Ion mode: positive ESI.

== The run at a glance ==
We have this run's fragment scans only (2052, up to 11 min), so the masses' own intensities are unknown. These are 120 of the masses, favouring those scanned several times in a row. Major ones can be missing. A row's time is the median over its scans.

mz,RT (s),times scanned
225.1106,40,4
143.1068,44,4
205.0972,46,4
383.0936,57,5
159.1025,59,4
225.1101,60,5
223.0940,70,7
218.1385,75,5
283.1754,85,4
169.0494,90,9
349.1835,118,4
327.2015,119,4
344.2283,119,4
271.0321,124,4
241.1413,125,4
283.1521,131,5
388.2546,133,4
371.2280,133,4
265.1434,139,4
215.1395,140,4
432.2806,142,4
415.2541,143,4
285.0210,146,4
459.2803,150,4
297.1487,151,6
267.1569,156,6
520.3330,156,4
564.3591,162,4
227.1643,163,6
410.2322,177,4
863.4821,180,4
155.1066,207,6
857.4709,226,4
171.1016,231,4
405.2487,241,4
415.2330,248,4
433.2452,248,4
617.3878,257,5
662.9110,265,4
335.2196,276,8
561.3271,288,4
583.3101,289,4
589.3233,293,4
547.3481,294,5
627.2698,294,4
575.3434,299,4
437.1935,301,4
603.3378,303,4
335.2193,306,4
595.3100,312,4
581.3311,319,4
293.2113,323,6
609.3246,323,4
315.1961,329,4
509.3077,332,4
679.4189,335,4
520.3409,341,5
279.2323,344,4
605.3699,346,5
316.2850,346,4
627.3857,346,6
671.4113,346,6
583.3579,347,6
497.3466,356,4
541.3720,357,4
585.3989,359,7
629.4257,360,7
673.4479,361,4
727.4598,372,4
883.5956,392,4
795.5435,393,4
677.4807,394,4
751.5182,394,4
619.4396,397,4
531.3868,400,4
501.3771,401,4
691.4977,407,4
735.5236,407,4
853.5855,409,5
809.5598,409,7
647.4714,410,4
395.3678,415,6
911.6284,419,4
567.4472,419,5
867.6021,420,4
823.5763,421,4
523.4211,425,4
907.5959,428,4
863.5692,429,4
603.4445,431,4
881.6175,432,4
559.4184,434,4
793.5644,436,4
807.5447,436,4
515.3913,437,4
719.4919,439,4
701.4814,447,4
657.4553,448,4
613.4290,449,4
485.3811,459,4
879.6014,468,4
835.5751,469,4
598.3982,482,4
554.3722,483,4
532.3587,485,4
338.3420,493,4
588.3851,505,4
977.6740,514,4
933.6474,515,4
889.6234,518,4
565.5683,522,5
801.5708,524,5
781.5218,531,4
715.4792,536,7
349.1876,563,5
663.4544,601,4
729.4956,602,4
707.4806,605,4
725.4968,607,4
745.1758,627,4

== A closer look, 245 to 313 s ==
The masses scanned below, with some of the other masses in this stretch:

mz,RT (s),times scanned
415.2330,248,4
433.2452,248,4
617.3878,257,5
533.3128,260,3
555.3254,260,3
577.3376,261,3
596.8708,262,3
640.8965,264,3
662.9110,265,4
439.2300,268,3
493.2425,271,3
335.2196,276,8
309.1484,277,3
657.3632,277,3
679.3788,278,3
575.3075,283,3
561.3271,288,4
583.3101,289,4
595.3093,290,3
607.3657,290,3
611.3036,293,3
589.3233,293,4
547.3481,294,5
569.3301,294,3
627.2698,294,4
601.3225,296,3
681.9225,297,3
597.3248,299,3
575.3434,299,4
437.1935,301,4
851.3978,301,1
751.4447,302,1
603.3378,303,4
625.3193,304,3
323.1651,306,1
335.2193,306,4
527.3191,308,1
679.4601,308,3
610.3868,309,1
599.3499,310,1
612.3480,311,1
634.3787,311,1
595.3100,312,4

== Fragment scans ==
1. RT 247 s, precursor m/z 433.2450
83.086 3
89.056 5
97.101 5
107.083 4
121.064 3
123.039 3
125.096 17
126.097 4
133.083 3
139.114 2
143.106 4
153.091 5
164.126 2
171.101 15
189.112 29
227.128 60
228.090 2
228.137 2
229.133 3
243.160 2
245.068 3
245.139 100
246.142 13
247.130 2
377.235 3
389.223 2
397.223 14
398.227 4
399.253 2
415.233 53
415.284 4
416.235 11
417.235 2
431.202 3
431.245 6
Tentative composition C21H37O9+.
Assigned peaks:
415.233: C21H35O8+ (loss of H2O)
397.223: C21H33O7+ (loss of 2 H2O)
245.139: C12H21O5+
227.128: C12H19O4+
189.112: C9H17O4+
171.101: C9H15O3+
153.091: C9H13O2+
125.096: C8H13O+
97.101: C7H13+

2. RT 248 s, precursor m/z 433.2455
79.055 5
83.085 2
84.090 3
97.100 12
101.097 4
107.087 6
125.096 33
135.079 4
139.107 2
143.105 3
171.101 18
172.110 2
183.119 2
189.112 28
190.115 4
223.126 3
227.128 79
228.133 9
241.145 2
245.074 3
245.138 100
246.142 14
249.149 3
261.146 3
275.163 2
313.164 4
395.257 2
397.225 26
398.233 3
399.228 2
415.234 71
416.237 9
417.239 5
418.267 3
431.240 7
Tentative composition C21H37O9+.
Assigned peaks:
415.234: C21H35O8+ (loss of H2O)
245.138: C12H21O5+
227.128: C12H19O4+
189.112: C9H17O4+
171.101: C9H15O3+
125.096: C8H13O+
97.100: C7H13+
79.055: C6H7+

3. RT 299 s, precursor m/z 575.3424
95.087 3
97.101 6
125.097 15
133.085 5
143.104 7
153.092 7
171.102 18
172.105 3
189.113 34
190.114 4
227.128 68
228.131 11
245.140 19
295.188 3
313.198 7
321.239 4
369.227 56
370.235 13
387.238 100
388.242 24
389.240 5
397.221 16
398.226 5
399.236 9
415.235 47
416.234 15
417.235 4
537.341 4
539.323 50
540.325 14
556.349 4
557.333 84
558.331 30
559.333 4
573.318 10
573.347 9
Tentative composition C29H51O11+. Another ion of the same compound would help confirm this. Estimated probability 0.82.
Assigned peaks:
557.333: C29H49O10+ (loss of H2O)
399.236: C21H35O7+
397.221: C21H33O7+
387.238: C20H35O7+
370.235: C20H34O6+•
369.227: C20H33O6+
227.128: C12H19O4+
171.102: C9H15O3+
133.085: C6H13O3+
125.097: C8H13O+
97.101: C7H13+

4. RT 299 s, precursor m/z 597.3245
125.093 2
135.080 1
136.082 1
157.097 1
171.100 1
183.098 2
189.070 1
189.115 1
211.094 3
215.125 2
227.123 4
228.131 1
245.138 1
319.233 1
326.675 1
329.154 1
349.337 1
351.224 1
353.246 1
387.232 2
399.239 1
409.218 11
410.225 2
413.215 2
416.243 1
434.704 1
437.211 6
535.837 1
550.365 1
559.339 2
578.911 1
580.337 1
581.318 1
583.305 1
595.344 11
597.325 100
Composition C29H50NaO11+; not identified further. Another ion of the same compound would help confirm this.

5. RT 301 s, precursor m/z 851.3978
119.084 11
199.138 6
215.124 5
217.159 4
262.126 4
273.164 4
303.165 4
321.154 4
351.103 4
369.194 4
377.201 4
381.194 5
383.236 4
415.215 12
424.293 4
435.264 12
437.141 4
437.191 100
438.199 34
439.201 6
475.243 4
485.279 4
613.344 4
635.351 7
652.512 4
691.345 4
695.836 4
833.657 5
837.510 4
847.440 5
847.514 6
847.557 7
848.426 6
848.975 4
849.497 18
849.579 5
Tentative composition C48H60NaO12+. This scan alone may not settle the call. Estimated probability 0.77.
Assigned peaks:
613.344: C46H45O+
438.199: C24H31NaO6+•
435.264: C30H36NaO+
415.215: C17H35O11+
321.154: C14H25O8+
217.159: C15H21O+
215.124: C9H20NaO4+
119.084: C9H11+

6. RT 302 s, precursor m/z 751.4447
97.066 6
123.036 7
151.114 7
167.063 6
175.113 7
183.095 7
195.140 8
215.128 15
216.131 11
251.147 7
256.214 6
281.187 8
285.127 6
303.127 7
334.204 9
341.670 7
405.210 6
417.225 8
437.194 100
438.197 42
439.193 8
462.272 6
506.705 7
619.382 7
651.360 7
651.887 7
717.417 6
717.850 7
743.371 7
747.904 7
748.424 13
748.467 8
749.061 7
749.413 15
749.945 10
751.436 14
Ion C43H56FN8O3+; neutral C43H55FN8O3, RDBE 20; structure open.
Assigned peaks:
751.436: precursor
651.360: C42H44FN6+
619.382: C40H48FN4O+
439.193: C27H24FN4O+
437.194: C25H23N7O+•
334.204: C17H25FN5O+
256.214: C12H26N5O+
216.131: C15H17F+•
215.128: C12H15N4+
195.140: C9H20FO3+
175.113: C9H16FO2+
123.036: C6H4FN2+

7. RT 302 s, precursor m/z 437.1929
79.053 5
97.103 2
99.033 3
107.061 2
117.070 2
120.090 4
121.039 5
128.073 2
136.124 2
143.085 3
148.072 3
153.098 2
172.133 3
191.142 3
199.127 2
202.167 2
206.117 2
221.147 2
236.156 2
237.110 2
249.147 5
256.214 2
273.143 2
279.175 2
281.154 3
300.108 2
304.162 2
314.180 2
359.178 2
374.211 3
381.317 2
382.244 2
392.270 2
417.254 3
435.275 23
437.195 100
Tentative composition C24H30NaO6+. This scan alone may not settle the call.

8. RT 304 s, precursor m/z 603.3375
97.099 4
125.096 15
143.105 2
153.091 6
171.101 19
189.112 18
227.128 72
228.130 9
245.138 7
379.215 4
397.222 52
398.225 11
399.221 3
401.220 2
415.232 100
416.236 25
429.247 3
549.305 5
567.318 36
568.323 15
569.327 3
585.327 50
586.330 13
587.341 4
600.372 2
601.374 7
Tentative composition C30H51O12+.
Assigned peaks:
585.327: C30H49O11+ (loss of H2O)
567.318: C30H47O10+ (loss of 2 H2O)
549.305: C30H45O9+ (loss of 3 H2O)
415.232: C21H35O8+
397.222: C21H33O7+
245.138: C12H21O5+
227.128: C12H19O4+
189.112: C9H17O4+
171.101: C9H15O3+
153.091: C9H13O2+
125.096: C8H13O+

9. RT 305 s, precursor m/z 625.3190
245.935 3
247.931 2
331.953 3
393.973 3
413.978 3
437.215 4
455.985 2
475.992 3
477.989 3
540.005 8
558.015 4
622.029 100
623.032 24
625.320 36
Tentative composition C30H50NaO12+. Another ion of the same compound would help confirm this. Some main peaks are unassigned, so the spectrum may be mixed.

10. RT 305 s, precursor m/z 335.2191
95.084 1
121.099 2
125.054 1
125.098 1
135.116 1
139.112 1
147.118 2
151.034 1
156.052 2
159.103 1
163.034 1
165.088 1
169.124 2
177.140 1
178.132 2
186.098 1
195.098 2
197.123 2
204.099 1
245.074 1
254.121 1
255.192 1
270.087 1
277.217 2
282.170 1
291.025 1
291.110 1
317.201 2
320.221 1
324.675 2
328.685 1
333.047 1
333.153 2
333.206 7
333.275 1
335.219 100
Tentative composition C18H32NaO4+.

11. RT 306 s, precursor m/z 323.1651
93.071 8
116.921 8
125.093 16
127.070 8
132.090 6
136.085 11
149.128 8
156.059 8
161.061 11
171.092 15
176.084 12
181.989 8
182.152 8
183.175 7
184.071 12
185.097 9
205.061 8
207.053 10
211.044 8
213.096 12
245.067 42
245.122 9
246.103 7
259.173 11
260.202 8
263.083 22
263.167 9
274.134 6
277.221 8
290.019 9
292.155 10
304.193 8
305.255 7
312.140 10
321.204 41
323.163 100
Tentative composition C21H23O3+. This scan alone may not settle the call. Some main peaks are unassigned, so the spectrum may be mixed.

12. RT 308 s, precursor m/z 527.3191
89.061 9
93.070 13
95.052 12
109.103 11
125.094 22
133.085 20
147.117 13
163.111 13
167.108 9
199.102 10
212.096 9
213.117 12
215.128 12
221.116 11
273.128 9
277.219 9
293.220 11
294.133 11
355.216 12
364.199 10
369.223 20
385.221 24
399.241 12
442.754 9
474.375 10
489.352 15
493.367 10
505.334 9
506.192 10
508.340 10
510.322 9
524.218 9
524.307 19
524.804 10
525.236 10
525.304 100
Tentative composition C28H47O9+. This scan alone may not settle the call.

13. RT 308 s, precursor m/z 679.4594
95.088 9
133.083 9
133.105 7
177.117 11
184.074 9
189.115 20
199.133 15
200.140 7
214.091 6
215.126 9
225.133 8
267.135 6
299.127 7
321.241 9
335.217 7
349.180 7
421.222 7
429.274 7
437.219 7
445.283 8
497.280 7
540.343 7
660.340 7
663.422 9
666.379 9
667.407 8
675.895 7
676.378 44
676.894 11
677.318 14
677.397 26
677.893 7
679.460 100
Tentative composition C33H68NaO12+. Another ion of the same compound would help confirm this.

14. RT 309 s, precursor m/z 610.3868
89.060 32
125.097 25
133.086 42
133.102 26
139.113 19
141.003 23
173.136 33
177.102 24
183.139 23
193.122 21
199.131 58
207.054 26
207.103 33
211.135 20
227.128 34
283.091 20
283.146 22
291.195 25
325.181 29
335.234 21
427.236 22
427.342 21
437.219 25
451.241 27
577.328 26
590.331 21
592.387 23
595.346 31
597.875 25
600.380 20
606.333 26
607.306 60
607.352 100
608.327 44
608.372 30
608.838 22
Small ions: 133.086 C6H13O3+, 89.060 C4H9O2+. No confident formula. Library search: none.

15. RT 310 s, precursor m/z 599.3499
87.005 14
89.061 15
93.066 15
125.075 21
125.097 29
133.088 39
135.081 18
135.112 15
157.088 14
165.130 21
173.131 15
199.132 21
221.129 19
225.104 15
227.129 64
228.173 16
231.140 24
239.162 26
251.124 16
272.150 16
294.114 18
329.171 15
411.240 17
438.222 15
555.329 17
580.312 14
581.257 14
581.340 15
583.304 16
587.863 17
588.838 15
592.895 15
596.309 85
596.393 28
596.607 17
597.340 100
Losses from the precursor: H2O to 581.340. Small ions: 135.112 C5H15N2O2+, 135.081 C9H11O+, 125.097 C8H13O+. No confident formula. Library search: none.

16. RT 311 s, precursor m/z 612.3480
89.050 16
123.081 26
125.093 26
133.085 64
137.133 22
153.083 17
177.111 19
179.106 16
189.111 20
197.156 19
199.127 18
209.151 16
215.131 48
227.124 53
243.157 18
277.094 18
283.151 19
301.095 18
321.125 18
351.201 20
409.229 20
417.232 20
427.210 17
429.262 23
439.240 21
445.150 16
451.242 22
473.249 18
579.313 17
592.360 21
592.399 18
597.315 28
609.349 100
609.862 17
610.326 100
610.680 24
Small ions: 137.133 C10H17+, 123.081 C8H11O+. No confident formula. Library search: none.

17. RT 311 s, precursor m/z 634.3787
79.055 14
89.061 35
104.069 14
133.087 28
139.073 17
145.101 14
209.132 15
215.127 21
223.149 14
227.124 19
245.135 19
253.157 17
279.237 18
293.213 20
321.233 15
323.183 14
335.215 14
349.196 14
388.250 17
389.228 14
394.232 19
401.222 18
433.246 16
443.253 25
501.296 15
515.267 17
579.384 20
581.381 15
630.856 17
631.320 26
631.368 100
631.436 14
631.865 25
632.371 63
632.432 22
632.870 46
Tentative composition C31H56NO12+. Another ion of the same compound would help confirm this.

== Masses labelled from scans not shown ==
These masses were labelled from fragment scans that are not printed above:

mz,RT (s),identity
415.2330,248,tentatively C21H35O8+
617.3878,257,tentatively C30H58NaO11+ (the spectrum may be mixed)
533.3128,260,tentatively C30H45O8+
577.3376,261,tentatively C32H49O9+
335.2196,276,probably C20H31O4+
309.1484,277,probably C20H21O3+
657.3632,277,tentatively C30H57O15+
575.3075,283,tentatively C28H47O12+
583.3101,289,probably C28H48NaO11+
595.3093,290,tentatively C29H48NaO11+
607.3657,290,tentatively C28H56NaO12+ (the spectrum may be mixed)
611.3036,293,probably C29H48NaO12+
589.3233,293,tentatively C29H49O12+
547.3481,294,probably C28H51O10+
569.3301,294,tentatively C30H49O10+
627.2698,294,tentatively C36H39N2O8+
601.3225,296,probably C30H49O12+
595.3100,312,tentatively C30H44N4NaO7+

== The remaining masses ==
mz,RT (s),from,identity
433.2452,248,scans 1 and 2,tentatively C21H37O9+
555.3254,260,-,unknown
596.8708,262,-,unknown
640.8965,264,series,"likely an ethoxylated polymer, in a series 44.026 Da apart in neutral mass"
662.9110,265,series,"likely an ethoxylated polymer, in a series 44.026 Da apart in neutral mass"
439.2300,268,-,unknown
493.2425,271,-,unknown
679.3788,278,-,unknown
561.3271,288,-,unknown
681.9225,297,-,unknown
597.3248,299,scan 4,probably C29H50NaO11+
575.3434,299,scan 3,tentatively C29H51O11+
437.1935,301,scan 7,tentatively C24H30NaO6+
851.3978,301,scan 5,tentatively C48H60NaO12+
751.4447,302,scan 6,C43H56FN8O3+
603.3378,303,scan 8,tentatively C30H51O12+
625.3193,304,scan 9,tentatively C30H50NaO12+ (the spectrum may be mixed)
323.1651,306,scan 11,tentatively C21H23O3+ (the spectrum may be mixed)
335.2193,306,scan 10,tentatively C18H32NaO4+
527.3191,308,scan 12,tentatively C28H47O9+
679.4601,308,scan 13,tentatively C33H68NaO12+
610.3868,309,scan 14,unknown
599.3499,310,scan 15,unknown
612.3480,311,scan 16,unknown
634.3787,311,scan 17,tentatively C31H56NO12+